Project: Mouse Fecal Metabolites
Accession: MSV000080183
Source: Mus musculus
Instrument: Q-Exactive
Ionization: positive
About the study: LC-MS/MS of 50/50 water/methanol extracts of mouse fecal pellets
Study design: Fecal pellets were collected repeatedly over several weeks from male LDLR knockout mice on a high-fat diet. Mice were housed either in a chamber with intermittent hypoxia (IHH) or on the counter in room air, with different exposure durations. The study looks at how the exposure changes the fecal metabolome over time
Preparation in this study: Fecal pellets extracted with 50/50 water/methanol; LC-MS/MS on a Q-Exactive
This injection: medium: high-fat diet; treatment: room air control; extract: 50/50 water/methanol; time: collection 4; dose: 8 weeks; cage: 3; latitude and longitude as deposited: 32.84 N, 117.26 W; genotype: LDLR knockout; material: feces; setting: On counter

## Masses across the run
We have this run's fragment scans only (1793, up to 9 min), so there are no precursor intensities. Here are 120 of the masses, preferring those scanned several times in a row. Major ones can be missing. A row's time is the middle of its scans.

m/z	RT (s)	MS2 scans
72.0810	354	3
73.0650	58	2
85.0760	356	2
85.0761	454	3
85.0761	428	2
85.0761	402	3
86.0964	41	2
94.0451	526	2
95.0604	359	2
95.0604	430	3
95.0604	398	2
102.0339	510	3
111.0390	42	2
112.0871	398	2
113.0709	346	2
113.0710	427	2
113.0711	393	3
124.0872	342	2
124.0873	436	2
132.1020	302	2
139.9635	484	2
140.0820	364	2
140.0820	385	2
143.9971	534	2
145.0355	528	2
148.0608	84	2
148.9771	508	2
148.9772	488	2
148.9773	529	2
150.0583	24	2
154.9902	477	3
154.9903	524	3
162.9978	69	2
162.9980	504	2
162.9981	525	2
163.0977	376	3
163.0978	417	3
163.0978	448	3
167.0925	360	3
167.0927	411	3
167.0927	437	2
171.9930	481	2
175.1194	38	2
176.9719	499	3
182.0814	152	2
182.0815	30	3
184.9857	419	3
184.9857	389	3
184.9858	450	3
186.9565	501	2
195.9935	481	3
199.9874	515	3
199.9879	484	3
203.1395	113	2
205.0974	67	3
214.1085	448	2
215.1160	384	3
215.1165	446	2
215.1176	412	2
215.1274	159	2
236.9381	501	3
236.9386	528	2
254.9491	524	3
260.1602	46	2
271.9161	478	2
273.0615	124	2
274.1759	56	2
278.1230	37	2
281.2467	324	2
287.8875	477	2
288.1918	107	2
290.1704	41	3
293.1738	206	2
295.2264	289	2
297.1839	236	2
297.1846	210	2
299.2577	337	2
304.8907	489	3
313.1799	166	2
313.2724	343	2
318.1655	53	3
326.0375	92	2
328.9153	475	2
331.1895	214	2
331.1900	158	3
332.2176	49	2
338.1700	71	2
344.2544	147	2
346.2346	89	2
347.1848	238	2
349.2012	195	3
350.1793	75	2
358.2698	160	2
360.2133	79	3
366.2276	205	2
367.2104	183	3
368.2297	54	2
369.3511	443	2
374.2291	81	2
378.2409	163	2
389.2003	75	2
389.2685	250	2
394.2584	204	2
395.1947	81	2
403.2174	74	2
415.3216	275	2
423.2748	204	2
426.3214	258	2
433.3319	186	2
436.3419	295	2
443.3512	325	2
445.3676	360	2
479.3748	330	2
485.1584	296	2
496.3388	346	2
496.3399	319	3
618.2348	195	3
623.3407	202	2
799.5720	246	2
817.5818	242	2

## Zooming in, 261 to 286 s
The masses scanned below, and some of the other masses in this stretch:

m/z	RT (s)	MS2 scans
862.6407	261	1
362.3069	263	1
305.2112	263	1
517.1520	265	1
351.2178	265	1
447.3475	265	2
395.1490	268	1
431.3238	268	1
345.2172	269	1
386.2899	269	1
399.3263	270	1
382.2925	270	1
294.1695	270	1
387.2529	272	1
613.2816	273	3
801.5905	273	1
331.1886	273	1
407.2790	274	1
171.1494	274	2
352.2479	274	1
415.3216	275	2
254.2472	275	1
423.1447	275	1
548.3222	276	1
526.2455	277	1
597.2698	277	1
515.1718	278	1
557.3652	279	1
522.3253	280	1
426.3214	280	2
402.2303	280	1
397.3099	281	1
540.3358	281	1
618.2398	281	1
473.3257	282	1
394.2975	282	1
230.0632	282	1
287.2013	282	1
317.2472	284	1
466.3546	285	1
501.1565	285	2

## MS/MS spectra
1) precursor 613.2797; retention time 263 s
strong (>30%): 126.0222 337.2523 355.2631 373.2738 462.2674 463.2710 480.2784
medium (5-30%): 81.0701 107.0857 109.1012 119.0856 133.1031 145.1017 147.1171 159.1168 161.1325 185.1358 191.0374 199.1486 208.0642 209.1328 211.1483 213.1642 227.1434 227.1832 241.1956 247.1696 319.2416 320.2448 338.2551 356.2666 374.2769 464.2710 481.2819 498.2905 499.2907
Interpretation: Likely formula C26H45NO10S2 ([M+NH4]+, ion C26H49N2O10S2+). (p = 0.74).
Peaks: 81.0701 C6H9+; 107.0857 C8H11+; 109.1012 C8H13+; 119.0856 C9H11+; 126.0222 C2H8NO3S+; 145.1017 C11H13+; 147.1171 C11H15+; 159.1168 C12H15+; 161.1325 C12H17+; 185.1358 C11H21S+; 191.0374 C7H11O4S+; 199.1486 C15H19+; 208.0642 C7H14NO4S+; 211.1483 C16H19+; 213.1642 C16H21+; 227.1434 C16H19O+; 227.1832 C14H27S+; 241.1956 C18H25+; 247.1696 C16H23O2+; 355.2631 C24H35O2+; 373.2738 C24H37O3+; 462.2674 C22H40NO9+; 498.2905 C23H48NO6S2+

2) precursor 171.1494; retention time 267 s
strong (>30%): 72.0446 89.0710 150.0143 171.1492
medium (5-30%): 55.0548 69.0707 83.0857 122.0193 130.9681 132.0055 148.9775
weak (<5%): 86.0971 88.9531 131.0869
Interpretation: [M+H]+ of C9H18N2O; best candidate, uncertain: 3-Cyclohexyl-1,1-dimethylurea, CN(C)C(=O)NC1CCCCC1. (p = 0.63). Likely class: Organic carbonic acids and derivatives.
Structure candidates for C9H18N2O [M+H]+, most likely first: 3-Cyclohexyl-1,1-dimethylurea, CN(C)C(=O)NC1CCCCC1 (0.63); something else (0.37)
Peaks: 55.0548 C4H7+; 69.0707 C5H9+; 72.0446 C3H6NO+; 83.0857 C6H11+; 89.0710 C3H9N2O+; 171.1492 C9H19N2O+ (precursor)

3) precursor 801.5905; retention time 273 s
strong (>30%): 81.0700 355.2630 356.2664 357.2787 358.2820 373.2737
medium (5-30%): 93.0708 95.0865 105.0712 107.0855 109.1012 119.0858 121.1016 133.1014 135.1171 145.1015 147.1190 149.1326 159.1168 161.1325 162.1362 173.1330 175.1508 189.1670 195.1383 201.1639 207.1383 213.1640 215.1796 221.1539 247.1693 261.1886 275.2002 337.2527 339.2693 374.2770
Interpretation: Low-mass fragments fit 173.1330 C13H17+, 161.1325 C12H17+, 159.1168 C12H15+, 149.1326 C11H17+, 145.1015 C11H13+, 135.1171 C10H15+, 133.1014 C10H13+, 121.1016 C9H13+, 119.0858 C9H11+, 109.1012 C8H13+, 107.0855 C8H11+, 95.0865 C7H11+, 93.0708 C7H9+, 81.0700 C6H9+. No formula scored well. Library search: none.

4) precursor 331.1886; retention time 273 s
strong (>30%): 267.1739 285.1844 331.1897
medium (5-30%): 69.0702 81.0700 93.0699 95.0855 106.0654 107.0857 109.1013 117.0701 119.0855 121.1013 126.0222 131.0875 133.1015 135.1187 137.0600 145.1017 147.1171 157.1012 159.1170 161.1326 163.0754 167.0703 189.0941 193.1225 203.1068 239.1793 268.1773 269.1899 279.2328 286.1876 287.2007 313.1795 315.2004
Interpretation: Likely formula C20H26O4 ([M+H]+, ion C20H27O4+). (p = 0.75).
Peaks: 69.0702 C5H9+; 81.0700 C6H9+; 93.0699 C7H9+; 95.0855 C7H11+; 107.0857 C8H11+; 109.1013 C8H13+; 117.0701 C9H9+; 119.0855 C9H11+; 121.1013 C9H13+; 133.1015 C10H13+; 137.0600 C8H9O2+; 145.1017 C11H13+; 147.1171 C11H15+; 157.1012 C12H13+; 159.1170 C12H15+; 161.1326 C12H17+; 163.0754 C10H11O2+; 167.0703 C9H11O3+; 193.1225 C12H17O2+; 203.1068 C13H15O2+; 239.1793 C18H23+; 267.1739 C19H23O+; 269.1899 C19H25O+; 285.1844 C19H25O2+; 287.2007 C19H27O2+; 313.1795 C20H25O3+; 331.1897 C20H27O4+ (precursor)

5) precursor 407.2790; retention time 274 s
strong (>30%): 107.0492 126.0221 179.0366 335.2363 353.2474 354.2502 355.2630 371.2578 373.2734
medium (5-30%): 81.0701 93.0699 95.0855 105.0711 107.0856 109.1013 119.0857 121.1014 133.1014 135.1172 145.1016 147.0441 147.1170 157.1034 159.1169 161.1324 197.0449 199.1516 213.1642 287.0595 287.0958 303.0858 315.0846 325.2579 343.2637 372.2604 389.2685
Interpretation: Likely formula C24H38O5 ([M+H]+, ion C24H39O5+). (p = 0.76).
Peaks: 81.0701 C6H9+; 93.0699 C7H9+; 95.0855 C7H11+; 107.0492 C7H7O+; 107.0856 C8H11+; 109.1013 C8H13+; 119.0857 C9H11+; 121.1014 C9H13+; 133.1014 C10H13+; 135.1172 C10H15+; 145.1016 C11H13+; 147.0441 C9H7O2+; 147.1170 C11H15+; 159.1169 C12H15+; 161.1324 C12H17+; 197.0449 C9H9O5+; 213.1642 C16H21+; 335.2363 C24H31O+; 343.2637 C23H35O2+; 353.2474 C24H33O2+; 371.2578 C24H35O3+; 389.2685 C24H37O4+

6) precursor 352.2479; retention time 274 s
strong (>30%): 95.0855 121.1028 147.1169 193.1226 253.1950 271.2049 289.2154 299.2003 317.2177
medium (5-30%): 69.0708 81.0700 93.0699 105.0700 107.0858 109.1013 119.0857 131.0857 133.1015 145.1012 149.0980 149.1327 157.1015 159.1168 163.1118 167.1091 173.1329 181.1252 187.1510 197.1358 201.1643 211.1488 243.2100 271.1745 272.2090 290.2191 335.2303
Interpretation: Ion formula probably C20H34NO4+. (p = 0.74).
Peaks: 69.0708 C5H9+; 81.0700 C6H9+; 93.0699 C7H9+; 95.0855 C7H11+; 105.0700 C8H9+; 107.0858 C8H11+; 109.1013 C8H13+; 119.0857 C9H11+; 131.0857 C10H11+; 133.1015 C10H13+; 145.1012 C11H13+; 147.1169 C11H15+; 149.1327 C11H17+; 157.1015 C12H13+; 159.1168 C12H15+; 163.1118 C11H15O+; 173.1329 C13H17+; 193.1226 C12H17O2+; 201.1643 C15H21+; 243.2100 C18H27+; 253.1950 C19H25+; 271.2049 C19H27O+; 289.2154 C19H29O2+; 299.2003 C20H27O2+

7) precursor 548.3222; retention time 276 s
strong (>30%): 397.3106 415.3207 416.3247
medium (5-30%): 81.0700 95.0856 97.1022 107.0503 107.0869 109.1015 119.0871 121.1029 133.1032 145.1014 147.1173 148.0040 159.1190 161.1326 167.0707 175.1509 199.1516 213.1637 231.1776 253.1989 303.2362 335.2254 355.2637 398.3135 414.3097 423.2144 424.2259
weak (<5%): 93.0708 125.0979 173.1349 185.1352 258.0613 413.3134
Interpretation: Likely formula C27H46O8S ([M+NH4]+, ion C27H50NO8S+).

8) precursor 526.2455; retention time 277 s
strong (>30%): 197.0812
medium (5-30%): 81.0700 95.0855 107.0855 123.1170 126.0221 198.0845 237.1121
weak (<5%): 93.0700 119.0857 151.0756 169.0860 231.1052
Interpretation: Low-mass fragments fit 123.1170 C9H15+, 107.0855 C8H11+, 95.0855 C7H11+, 81.0700 C6H9+. No formula scored well. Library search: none.

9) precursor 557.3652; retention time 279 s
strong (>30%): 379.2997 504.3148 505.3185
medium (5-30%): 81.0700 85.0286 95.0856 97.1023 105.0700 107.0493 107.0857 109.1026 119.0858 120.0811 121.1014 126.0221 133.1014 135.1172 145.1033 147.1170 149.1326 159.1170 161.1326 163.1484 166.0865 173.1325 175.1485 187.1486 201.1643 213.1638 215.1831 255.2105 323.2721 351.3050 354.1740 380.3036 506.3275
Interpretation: Likely formula C29H49NO6S ([M+NH4]+, ion C29H53N2O6S+). (p = 0.81).
Peaks: 81.0700 C6H9+; 85.0286 C4H5O2+; 95.0856 C7H11+; 97.1023 C7H13+; 105.0700 C8H9+; 107.0493 C7H7O+; 107.0857 C8H11+; 119.0858 C9H11+; 120.0811 C8H10N+; 121.1014 C9H13+; 126.0221 C2H8NO3S+; 133.1014 C10H13+; 135.1172 C10H15+; 147.1170 C11H15+; 149.1326 C11H17+; 159.1170 C12H15+; 161.1326 C12H17+; 163.1484 C12H19+; 166.0865 C9H12NO2+; 173.1325 C13H17+; 175.1485 C13H19+; 187.1486 C14H19+; 201.1643 C15H21+; 213.1638 C16H21+; 215.1831 C13H27S+; 255.2105 C19H27+; 351.3050 C26H39+; 354.1740 C18H28NO4S+; 504.3148 C29H46NO4S+

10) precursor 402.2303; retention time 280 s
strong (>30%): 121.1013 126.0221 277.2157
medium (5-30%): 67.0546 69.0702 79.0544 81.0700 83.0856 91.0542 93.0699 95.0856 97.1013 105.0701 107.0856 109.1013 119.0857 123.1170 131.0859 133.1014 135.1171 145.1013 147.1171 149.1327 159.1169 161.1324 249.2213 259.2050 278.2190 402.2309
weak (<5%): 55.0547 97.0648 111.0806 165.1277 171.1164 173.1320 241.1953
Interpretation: Tentatively the lipid FA 18:3;O amide of taurine (C20H35NO5S, [M+H]+). (p = 0.62).
Peaks: 55.0547 C4H7+; 67.0546 C5H7+; 69.0702 C5H9+; 79.0544 C6H7+; 81.0700 C6H9+; 83.0856 C6H11+; 91.0542 C7H7+; 93.0699 C7H9+; 95.0856 C7H11+; 97.1013 C7H13+; 105.0701 C8H9+; 107.0856 C8H11+; 109.1013 C8H13+; 119.0857 C9H11+; 121.1013 C9H13+; 123.1170 C9H15+; 126.0221 C2H8NO3S+; 131.0859 C10H11+; 133.1014 C10H13+; 135.1171 C10H15+; 145.1013 C11H13+; 147.1171 C11H15+; 149.1327 C11H17+; 159.1169 C12H15+; 161.1324 C12H17+; 241.1953 C18H25+; 249.2213 C17H29O+; 259.2050 C18H27O+; 277.2157 C18H29O2+; 402.2309 C20H36NO5S+ (precursor)

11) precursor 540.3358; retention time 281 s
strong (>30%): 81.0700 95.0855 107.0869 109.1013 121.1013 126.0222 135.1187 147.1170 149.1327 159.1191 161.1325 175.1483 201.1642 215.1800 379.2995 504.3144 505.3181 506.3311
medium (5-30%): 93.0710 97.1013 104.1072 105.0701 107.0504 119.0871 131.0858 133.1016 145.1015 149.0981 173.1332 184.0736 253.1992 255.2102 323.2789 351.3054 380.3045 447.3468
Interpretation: Appears at about the same time as scan 9, and together they fit one molecule, C29H49NO6S, as [M+NH4]+ there and [M+H]+ here. So this ion is probably C29H50NO6S+.
Peaks: 81.0700 C6H9+; 93.0710 C7H9+; 95.0855 C7H11+; 97.1013 C7H13+; 104.1072 C5H14NO+; 105.0701 C8H9+; 109.1013 C8H13+; 121.1013 C9H13+; 126.0222 C2H8NO3S+; 131.0858 C10H11+; 133.1016 C10H13+; 145.1015 C11H13+; 147.1170 C11H15+; 149.1327 C11H17+; 161.1325 C12H17+; 173.1332 C13H17+; 175.1483 C13H19+; 201.1642 C15H21+; 215.1800 C16H23+; 253.1992 C16H29S+; 255.2102 C19H27+; 323.2789 C21H39S+; 351.3054 C26H39+; 379.2995 C27H39O+; 447.3468 C28H47O4+; 504.3144 C29H46NO4S+

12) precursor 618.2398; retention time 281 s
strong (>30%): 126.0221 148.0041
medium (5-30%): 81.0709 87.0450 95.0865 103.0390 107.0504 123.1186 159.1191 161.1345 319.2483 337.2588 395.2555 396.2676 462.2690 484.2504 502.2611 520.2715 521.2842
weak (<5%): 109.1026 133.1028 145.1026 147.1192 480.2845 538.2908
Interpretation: Tentatively CC(CCC(=O)NCCS(=O)(=O)O)C1CCC2C3C(OS(=O)(=O)O)C(O)C4CC(O)CCC4(C)C3CCC12C or a related isomer (C26H45NO10S2, [M+Na]+). (p = 0.50). Likely class: Steroids and steroid derivatives.
Structure candidates for C26H45NO10S2 [M+Na]+, most likely first: CC(CCC(=O)NCCS(=O)(=O)O)C1CCC2C3C(OS(=O)(=O)O)C(O)C4CC(O)CCC4(C)C3CCC12C (0.10); something else (0.90)
Peaks: 81.0709 C6H9+; 87.0450 C4H7O2+; 95.0865 C7H11+; 103.0390 C4H7O3+; 126.0221 C2H8NO3S+; 147.1192 C8H19S+; 148.0041 C2H7NNaO3S+; 337.2588 C17H37O6+; 520.2715 C26H43NNaO6S+

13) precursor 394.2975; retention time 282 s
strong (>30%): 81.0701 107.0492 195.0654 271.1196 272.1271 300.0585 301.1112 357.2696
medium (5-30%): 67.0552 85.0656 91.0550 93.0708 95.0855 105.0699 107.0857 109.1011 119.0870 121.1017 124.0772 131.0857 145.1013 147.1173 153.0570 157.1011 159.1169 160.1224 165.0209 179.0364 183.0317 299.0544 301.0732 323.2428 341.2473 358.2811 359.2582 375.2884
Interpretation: Ion formula probably C23H40NO4+. A better scan would help confirm this.

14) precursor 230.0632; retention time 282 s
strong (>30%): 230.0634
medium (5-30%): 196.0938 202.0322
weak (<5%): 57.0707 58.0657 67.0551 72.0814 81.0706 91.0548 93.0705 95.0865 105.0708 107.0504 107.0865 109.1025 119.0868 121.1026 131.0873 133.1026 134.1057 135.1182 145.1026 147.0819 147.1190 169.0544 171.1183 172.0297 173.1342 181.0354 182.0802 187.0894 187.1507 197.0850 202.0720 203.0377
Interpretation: Ion formula probably C13H12NOS+. A better scan would help confirm this.

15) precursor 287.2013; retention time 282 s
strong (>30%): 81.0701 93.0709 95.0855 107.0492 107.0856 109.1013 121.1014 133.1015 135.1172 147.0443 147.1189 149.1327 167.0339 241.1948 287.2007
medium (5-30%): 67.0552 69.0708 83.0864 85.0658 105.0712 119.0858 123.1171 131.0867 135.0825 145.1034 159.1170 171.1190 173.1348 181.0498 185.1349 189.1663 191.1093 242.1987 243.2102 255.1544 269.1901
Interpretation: Composition C19H27O2+; not identified further. (p = 1.00).
Peaks: 67.0552 C5H7+; 69.0708 C5H9+; 81.0701 C6H9+; 83.0864 C6H11+; 85.0658 C5H9O+; 93.0709 C7H9+; 95.0855 C7H11+; 107.0492 C7H7O+; 107.0856 C8H11+; 109.1013 C8H13+; 119.0858 C9H11+; 121.1014 C9H13+; 123.1171 C9H15+; 133.1015 C10H13+; 135.1172 C10H15+; 147.0443 C9H7O2+; 149.1327 C11H17+; 159.1170 C12H15+; 241.1948 C18H25+; 243.2102 C18H27+; 269.1901 C19H25O+; 287.2007 C19H27O2+ (precursor)

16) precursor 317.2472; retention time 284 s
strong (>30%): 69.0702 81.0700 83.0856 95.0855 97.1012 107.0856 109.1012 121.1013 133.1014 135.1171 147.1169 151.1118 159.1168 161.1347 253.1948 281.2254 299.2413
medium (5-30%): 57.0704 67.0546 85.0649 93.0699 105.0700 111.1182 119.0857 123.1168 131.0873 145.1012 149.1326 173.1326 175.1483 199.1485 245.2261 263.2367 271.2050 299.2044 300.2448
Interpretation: Composition C21H33O2+; not identified further. (p = 0.99).
Structure candidates for C21H32O2 [M+H]+, most likely first: 5beta-pregnan-3,20-dione, CC(=O)C1CCC2C3CCC4CC(=O)CCC4(C)C3CCC12C (0.19); Cyclopregnol, CC(=O)C1CCC2C3CC(O)C45CC4CCC5(C)C3CCC12C (0.03); something else (0.78)
Peaks: 57.0704 C4H9+; 67.0546 C5H7+; 69.0702 C5H9+; 81.0700 C6H9+; 83.0856 C6H11+; 85.0649 C5H9O+; 93.0699 C7H9+; 95.0855 C7H11+; 97.1012 C7H13+; 105.0700 C8H9+; 107.0856 C8H11+; 109.1012 C8H13+; 119.0857 C9H11+; 121.1013 C9H13+; 123.1168 C9H15+; 133.1014 C10H13+; 135.1171 C10H15+; 145.1012 C11H13+; 147.1169 C11H15+; 149.1326 C11H17+; 151.1118 C10H15O+; 159.1168 C12H15+; 173.1326 C13H17+; 175.1483 C13H19+; 199.1485 C15H19+; 245.2261 C18H29+; 253.1948 C19H25+; 263.2367 C18H31O+; 271.2050 C19H27O+; 281.2254 C21H29+

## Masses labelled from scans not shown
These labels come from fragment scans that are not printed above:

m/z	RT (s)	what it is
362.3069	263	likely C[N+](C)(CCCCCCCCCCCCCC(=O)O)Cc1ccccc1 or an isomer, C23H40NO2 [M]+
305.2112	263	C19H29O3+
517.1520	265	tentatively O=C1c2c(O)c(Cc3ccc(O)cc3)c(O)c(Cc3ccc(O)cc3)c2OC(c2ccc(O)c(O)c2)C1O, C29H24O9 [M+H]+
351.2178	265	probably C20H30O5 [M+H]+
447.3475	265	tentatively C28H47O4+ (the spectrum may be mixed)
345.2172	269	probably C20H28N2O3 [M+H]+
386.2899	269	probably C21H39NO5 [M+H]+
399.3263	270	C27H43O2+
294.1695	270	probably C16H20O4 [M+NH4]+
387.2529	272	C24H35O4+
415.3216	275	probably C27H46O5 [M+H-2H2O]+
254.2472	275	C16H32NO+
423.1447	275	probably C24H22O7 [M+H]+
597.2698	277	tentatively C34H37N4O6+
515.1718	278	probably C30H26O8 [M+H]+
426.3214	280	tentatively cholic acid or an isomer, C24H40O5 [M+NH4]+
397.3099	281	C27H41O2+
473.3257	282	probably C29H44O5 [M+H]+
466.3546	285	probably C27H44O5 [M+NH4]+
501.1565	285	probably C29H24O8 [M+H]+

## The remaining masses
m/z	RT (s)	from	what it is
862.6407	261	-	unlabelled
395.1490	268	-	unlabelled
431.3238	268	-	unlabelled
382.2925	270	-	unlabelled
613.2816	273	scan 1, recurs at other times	probably C26H45NO10S2 [M+NH4]+ (perhaps background, or a peak's tail)
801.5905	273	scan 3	unlabelled
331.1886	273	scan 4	probably C20H26O4 [M+H]+
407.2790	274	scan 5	probably C24H38O5 [M+H]+
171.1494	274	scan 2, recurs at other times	tentatively 3-Cyclohexyl-1,1-dimethylurea, C9H18N2O [M+H]+ (perhaps background, or a peak's tail)
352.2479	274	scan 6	tentatively C20H34NO4+
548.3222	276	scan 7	probably C27H46O8S [M+NH4]+
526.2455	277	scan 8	unlabelled
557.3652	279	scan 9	probably C29H49NO6S [M+NH4]+
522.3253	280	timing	probably [M+H-H2O]+ of the molecule that gives 557.3652 (C29H49NO6S)
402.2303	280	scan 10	tentatively FA 18:3;O amide of taurine, C20H35NO5S [M+H]+
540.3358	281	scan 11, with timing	probably [M+H]+ of the molecule that gives 557.3652 (C29H49NO6S)
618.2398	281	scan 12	tentatively CC(CCC(=O)NCCS(=O)(=O)O)C1CCC2C3C(OS(=O)(=O)O)C(O)C4CC(O)CCC4(C)C3CCC12C or an isomer, C26H45NO10S2 [M+Na]+
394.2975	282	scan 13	tentatively C23H40NO4+
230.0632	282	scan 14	tentatively C13H12NOS+
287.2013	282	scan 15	C19H27O2+
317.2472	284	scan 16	C21H33O2+

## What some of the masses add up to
- At 279 s, 3 masses probably come from one molecule, C29H49NO6S: 557.3652 [M+NH4]+, 540.3358 [M+H]+ and 522.3253 [M+H-H2O]+.